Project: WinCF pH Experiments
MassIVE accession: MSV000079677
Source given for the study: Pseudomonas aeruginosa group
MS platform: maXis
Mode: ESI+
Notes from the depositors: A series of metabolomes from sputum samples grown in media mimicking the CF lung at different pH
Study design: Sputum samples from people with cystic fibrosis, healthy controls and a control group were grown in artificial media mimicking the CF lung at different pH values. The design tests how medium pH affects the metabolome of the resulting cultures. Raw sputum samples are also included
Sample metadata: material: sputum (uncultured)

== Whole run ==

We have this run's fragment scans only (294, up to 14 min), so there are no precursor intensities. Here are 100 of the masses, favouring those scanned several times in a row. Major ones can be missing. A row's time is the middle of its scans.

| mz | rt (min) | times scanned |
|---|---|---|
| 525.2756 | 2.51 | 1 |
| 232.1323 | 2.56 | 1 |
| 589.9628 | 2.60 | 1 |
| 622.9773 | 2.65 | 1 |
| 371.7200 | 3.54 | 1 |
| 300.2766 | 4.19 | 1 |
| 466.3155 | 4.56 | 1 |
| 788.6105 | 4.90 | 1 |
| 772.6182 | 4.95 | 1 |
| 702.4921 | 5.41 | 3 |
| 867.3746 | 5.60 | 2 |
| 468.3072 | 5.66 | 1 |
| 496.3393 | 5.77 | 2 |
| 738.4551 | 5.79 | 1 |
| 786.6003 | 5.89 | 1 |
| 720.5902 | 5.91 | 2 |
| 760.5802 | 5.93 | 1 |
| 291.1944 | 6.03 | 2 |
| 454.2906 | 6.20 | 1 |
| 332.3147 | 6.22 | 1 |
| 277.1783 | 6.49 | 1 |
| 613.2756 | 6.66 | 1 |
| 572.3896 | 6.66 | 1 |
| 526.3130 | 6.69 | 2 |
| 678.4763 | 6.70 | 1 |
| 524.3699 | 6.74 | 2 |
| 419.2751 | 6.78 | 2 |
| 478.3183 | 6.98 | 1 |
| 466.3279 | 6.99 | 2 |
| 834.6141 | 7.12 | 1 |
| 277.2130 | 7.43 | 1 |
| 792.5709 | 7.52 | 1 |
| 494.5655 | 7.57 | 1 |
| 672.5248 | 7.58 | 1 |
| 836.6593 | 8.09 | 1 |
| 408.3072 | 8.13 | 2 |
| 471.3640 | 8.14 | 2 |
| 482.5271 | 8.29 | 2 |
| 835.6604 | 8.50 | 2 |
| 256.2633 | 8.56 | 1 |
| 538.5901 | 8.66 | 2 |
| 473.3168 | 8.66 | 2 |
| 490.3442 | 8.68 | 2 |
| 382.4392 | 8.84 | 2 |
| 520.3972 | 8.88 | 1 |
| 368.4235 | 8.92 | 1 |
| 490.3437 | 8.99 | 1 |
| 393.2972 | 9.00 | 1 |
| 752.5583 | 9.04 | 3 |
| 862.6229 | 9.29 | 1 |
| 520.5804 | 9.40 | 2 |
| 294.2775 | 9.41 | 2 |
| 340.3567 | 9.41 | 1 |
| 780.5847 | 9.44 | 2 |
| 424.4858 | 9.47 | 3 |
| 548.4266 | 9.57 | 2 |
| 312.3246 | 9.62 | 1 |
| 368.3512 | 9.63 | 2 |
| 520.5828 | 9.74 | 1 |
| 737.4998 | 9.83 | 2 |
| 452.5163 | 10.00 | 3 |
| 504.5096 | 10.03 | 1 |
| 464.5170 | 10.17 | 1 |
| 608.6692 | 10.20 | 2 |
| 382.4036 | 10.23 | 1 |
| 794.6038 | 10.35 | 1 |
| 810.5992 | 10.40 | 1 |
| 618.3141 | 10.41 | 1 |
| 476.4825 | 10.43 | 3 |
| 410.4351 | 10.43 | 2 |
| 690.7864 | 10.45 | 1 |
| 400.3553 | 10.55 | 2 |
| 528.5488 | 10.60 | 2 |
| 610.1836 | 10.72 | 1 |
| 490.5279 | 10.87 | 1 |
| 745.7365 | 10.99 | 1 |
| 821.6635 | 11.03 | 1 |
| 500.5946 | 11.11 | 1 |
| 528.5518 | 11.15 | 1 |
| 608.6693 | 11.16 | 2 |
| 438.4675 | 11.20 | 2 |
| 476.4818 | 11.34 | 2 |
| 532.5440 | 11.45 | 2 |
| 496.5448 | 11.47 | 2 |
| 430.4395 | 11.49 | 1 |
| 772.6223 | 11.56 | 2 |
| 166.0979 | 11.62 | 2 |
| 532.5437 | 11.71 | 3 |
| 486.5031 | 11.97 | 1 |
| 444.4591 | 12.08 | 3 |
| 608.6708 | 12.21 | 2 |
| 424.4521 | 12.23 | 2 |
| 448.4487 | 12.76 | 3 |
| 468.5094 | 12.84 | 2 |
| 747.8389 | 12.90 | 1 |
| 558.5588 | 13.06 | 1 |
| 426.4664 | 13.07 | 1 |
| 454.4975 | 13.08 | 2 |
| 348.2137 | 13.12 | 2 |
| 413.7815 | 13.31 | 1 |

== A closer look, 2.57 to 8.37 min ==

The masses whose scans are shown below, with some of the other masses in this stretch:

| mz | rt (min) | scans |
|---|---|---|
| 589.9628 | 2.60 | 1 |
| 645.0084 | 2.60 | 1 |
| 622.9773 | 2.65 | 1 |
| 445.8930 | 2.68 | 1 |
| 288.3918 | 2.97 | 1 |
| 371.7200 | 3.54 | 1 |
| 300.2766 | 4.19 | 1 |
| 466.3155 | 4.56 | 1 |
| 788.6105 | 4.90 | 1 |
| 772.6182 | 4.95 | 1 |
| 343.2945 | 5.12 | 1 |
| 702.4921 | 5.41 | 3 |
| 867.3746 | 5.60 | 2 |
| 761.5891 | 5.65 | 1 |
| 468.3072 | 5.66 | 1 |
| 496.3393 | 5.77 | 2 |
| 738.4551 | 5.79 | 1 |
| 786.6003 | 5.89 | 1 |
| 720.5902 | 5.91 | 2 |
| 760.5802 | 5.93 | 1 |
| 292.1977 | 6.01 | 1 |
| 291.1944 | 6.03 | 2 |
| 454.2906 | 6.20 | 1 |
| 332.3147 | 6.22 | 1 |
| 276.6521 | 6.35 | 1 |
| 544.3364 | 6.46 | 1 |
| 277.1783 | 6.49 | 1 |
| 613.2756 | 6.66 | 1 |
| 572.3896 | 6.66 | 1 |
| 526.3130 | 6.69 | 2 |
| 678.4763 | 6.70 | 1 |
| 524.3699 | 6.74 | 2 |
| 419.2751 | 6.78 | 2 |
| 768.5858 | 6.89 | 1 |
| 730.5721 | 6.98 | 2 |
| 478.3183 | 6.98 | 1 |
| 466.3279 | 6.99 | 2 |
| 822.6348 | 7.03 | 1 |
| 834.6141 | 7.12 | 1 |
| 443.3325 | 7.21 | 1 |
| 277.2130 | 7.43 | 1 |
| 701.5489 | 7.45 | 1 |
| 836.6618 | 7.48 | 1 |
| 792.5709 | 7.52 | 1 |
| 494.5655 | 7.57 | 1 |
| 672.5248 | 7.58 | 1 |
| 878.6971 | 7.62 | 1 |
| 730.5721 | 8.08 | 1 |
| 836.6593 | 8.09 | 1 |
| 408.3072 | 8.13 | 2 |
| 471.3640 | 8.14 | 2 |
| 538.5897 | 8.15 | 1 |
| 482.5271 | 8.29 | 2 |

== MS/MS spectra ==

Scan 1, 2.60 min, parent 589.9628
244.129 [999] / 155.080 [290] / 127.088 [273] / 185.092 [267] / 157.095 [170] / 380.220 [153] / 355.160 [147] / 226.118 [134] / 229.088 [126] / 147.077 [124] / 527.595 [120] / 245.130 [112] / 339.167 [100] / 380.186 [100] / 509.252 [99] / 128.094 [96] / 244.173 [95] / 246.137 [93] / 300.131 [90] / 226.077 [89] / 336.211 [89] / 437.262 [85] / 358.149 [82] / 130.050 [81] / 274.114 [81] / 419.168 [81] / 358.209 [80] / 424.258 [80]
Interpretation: By mass alone: 130.050 C5H8NO3+. No confident formula. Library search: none.

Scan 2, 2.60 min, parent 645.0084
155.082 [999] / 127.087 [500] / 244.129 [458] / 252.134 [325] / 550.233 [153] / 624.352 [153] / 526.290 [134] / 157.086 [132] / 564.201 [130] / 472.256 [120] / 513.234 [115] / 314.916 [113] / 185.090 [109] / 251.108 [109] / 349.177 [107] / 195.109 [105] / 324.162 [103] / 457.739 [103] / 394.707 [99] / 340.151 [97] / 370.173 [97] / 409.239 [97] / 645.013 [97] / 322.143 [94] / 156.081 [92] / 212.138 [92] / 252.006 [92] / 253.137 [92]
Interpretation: By mass alone: 156.081 C11H10N+, 127.087 C6H11N2O+. No confident formula. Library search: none.

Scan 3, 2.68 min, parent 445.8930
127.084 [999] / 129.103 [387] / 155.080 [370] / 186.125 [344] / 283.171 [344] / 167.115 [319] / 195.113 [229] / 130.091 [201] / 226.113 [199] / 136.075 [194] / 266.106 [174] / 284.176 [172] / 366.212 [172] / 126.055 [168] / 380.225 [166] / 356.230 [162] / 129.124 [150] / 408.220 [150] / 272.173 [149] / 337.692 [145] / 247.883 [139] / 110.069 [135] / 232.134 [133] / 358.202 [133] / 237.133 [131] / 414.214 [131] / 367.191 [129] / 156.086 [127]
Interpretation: By mass alone: 129.103 C6H13N2O+, 126.055 C6H8NO2+. No confident formula. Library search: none.

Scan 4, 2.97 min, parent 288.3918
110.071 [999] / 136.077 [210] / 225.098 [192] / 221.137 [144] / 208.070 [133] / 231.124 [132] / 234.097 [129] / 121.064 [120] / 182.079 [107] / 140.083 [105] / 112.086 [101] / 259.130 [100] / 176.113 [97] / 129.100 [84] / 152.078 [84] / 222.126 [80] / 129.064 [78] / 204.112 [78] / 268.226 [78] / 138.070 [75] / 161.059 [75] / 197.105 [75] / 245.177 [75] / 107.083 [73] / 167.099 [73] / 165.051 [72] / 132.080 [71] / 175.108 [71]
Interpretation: No confident formula. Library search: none.

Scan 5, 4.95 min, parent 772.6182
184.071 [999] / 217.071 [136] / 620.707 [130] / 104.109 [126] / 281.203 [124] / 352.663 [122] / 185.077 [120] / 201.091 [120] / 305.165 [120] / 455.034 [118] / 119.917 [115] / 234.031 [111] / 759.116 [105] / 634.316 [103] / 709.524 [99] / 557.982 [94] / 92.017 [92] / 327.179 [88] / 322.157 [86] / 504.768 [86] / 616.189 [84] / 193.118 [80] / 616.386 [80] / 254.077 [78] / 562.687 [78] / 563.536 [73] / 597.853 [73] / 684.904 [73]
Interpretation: Best ion formula, uncertain: C44H87NO7P+.

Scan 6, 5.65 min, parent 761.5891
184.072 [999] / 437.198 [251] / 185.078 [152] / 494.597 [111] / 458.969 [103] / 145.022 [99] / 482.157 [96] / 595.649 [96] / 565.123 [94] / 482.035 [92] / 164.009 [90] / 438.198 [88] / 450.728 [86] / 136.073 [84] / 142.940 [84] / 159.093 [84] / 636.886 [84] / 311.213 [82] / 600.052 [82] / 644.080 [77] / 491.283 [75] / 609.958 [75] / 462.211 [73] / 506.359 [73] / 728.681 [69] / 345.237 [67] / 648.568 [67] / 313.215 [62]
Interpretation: Best ion formula, uncertain: C42H83NO8P+. The selected precursor is its M+1 isotope peak. Estimated probability 0.58.

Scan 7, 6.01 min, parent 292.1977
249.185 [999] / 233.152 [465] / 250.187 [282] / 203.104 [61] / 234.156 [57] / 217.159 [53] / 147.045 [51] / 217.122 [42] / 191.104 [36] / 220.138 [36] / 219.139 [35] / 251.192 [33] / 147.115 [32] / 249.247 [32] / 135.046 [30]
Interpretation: Best ion formula, uncertain: C18H27O3+. The selected precursor is its M+1 isotope peak. Estimated probability 0.62.

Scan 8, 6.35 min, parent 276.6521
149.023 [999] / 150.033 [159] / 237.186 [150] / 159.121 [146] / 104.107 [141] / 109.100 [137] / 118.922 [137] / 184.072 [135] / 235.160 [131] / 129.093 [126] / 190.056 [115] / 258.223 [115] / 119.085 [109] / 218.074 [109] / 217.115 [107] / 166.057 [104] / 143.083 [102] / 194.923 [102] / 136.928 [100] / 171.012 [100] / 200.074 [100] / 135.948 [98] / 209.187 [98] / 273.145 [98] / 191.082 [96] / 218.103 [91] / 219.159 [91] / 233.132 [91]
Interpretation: No confident formula. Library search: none.

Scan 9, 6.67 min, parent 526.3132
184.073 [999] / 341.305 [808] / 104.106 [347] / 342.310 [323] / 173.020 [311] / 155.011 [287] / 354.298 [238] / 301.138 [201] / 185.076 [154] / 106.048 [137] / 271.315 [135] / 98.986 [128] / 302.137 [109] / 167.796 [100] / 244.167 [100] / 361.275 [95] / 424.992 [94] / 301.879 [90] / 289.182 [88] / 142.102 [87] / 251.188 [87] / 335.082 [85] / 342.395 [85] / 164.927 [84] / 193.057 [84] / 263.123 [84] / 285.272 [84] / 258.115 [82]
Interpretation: Tentatively the lipid LPS 18:0 (C24H48NO9P, [M+H]+). Estimated probability 0.58.
Peak formulas, by exact mass: 104.106: C5H14NO+; 155.011: C3H8O5P+; 173.020: C3H10O6P+; 184.073: C5H15NO4P+; 302.137: C10H25NO7P+; 341.305: C21H41O3+; 354.298: C21H40NO3+; 361.275: C23H37O3+

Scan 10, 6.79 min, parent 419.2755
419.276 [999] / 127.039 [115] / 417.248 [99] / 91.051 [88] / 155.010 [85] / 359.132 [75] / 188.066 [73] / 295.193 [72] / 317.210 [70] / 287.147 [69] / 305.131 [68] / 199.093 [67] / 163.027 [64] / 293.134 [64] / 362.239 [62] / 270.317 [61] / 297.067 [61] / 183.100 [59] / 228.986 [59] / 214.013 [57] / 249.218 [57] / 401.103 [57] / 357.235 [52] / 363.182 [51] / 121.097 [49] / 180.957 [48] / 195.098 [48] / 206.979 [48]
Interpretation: Best ion formula, uncertain: C23H40NaO5+. This ion alone may not settle the call.

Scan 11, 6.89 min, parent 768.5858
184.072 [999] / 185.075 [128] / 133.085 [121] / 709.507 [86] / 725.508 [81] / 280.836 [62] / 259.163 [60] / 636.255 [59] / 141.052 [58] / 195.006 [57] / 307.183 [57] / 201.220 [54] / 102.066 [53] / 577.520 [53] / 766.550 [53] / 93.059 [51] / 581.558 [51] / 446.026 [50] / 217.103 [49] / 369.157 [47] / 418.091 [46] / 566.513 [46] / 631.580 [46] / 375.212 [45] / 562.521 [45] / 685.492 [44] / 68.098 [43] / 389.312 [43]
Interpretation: ether phosphatidylcholine; PC O-36:4; C44H82NO7P; [M+H]+. Sum composition; the individual chains are not resolved.
Peak formulas, by exact mass: 184.072: C5H15NO4P+; 201.220: C13H29O+; 562.521: C36H68NO3+; 566.513: C35H68NO4+; 577.520: C37H69O4+; 631.580: C38H80O4P+

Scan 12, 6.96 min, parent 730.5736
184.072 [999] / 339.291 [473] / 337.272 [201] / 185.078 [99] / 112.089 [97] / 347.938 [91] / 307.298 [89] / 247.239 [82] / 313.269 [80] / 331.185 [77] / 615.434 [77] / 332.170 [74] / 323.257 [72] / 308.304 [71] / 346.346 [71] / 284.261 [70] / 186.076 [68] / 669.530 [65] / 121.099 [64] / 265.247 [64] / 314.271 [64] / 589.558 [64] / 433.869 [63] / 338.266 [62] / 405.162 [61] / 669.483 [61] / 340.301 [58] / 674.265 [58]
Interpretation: Best ion formula, uncertain: C41H81NO7P+. Estimated probability 0.84. Likely class: Glycerophospholipids.
Peak formulas, by exact mass: 184.072: C5H15NO4P+; 307.298: C21H39O+; 323.257: C20H35O3+; 331.185: C13H32O7P+; 337.272: C21H37O3+; 340.301: C24H38N+; 346.346: C24H44N+; 589.558: C39H73O3+; 615.434: C34H64O7P+

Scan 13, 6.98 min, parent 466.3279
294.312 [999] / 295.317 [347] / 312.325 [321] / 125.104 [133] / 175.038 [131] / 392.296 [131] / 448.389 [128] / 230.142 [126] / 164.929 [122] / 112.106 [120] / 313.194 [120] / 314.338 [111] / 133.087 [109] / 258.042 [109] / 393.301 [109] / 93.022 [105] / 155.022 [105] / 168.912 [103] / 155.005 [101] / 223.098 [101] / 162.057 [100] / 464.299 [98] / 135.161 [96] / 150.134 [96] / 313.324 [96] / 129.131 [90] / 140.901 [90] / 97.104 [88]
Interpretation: Composition C23H49NO6P+; not identified further. A better scan would help confirm this.

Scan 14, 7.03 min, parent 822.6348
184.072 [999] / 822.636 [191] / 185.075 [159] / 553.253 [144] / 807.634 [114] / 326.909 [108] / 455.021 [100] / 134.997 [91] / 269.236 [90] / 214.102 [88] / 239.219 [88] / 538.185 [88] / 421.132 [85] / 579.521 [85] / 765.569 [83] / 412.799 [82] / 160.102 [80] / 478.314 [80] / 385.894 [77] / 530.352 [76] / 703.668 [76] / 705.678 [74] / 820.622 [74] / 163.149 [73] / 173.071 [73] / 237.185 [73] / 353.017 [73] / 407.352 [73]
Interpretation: ether phosphatidylcholine; PC O-40:5; C48H88NO7P; [M+H]+.
Peak formulas, by exact mass: 237.185: C15H25O2+; 407.352: C26H47O3+; 705.678: C46H89O4+; 822.636: C48H89NO7P+ precursor

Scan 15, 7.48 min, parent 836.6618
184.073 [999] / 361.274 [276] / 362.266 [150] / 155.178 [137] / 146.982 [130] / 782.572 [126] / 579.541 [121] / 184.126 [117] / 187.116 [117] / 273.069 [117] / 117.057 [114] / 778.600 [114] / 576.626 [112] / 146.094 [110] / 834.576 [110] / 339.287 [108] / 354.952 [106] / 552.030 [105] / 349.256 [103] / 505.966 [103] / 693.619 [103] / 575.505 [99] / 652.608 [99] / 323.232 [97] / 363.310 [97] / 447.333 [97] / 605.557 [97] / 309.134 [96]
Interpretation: By mass alone: 155.178 C11H23+. No confident formula. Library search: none.

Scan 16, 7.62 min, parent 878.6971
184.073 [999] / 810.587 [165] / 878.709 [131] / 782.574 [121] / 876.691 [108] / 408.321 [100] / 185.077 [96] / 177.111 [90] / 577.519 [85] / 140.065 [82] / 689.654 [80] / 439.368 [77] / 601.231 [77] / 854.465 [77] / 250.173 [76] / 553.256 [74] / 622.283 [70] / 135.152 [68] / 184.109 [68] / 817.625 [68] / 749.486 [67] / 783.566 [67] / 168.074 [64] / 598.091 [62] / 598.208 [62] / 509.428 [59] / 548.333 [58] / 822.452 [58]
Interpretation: Level 3: PC O-44:5 | C52H96NO7P | [M+H]+. Sum composition; the individual chains are not resolved.
Peak formulas, by exact mass: 184.073: C5H15NO4P+; 184.109: C6H19NO3P+; 408.321: C21H47NO4P+; 577.519: C37H69O4+; 689.654: C42H90O4P+

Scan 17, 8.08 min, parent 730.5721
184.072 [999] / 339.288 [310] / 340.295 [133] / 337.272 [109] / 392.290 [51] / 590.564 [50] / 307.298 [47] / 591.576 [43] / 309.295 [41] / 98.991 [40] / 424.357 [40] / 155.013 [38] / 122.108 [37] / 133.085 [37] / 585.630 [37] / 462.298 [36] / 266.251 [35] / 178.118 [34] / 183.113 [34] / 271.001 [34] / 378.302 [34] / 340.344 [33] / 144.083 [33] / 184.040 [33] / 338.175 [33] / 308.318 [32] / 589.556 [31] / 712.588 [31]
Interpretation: Composition C41H81NO7P+; not identified further. Estimated probability 1.00. Likely class: Glycerophospholipids.
Peak formulas, by exact mass: 184.072: C5H15NO4P+; 307.298: C21H39O+; 337.272: C21H37O3+; 339.288: C21H39O3+; 392.290: C20H43NO4P+; 590.564: C35H77NO3P+

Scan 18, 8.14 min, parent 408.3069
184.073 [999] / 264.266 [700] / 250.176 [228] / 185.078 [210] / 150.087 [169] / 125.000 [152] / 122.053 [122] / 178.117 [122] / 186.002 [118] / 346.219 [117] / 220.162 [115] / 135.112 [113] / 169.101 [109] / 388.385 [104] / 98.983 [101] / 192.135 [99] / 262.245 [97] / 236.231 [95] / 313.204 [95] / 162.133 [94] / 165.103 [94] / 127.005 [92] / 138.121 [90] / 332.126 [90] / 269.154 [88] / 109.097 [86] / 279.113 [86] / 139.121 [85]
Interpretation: By mass alone: 169.101 C13H13+, 135.112 C5H15N2O2+. No confident formula. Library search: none.

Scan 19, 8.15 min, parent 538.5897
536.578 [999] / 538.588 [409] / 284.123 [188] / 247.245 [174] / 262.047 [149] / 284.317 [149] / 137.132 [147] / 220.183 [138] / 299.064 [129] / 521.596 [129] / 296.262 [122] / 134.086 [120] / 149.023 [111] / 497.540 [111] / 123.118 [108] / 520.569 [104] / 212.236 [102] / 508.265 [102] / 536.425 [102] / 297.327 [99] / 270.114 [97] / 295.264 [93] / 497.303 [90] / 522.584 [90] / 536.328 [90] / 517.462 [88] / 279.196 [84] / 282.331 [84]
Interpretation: By mass alone: 137.132 C10H17+, 123.118 C9H15+. Ranked ion formulas (unconfirmed): C36H76NO+ 0.15. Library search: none.

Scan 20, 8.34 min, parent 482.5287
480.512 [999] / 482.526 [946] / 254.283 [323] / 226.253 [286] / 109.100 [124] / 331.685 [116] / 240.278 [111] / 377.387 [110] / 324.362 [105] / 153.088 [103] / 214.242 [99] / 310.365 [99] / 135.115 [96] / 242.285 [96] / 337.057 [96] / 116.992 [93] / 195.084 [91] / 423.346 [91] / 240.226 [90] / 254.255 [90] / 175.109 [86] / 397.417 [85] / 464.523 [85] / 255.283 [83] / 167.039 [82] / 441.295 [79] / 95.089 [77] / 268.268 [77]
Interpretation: Ranked ion formulas (unconfirmed): C32H68NO+ 0.34. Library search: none.

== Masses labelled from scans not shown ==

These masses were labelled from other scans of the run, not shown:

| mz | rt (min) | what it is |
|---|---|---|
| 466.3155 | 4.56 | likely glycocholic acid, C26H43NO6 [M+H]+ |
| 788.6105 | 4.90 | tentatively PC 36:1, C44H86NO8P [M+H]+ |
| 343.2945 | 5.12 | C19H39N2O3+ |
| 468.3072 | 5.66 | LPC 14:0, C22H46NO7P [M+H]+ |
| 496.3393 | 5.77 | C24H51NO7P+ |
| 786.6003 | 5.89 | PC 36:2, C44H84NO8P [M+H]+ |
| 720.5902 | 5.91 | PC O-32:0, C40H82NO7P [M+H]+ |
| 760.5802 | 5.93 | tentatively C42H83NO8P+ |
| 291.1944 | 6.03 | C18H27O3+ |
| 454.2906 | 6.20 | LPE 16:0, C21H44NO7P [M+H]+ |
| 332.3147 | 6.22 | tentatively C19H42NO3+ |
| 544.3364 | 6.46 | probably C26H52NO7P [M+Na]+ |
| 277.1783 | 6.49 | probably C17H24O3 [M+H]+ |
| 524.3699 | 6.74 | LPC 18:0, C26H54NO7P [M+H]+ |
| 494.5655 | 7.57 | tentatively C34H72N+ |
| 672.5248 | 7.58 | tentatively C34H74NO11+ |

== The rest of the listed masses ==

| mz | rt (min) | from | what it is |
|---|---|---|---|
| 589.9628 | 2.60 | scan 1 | unknown |
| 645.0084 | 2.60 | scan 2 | unknown |
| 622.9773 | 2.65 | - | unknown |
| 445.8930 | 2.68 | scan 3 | unknown |
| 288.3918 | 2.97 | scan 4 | unknown |
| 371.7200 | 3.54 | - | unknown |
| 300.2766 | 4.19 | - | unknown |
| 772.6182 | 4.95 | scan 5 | tentatively C44H87NO7P+ |
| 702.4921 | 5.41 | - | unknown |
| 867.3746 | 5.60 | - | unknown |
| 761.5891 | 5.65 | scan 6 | perhaps an isotope peak of C42H83NO8P+ |
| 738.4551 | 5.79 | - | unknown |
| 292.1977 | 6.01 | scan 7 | perhaps an isotope peak of C18H27O3+ |
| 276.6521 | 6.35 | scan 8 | unknown |
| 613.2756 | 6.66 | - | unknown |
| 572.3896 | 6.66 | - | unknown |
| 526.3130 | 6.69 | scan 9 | tentatively LPS 18:0, C24H48NO9P [M+H]+ |
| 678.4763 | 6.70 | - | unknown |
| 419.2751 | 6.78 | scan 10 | tentatively C23H40NaO5+ |
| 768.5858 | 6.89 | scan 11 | PC O-36:4, C44H82NO7P [M+H]+ |
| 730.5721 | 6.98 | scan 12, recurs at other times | tentatively C41H81NO7P+ (perhaps background, or a peak's tail) |
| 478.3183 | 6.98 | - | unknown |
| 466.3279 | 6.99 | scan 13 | probably C23H49NO6P+ |
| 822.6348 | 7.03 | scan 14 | PC O-40:5, C48H88NO7P [M+H]+ |
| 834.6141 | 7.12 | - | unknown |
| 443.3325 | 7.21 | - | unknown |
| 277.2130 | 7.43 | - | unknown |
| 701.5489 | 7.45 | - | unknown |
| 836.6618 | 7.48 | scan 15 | unknown |
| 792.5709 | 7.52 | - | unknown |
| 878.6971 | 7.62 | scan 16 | PC O-44:5, C52H96NO7P [M+H]+ |
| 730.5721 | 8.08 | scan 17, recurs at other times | C41H81NO7P+ (perhaps background, or a peak's tail) |
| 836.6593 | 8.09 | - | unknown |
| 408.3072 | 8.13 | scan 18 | unknown |
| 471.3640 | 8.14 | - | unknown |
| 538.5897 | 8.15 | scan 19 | unknown |
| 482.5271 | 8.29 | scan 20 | unknown |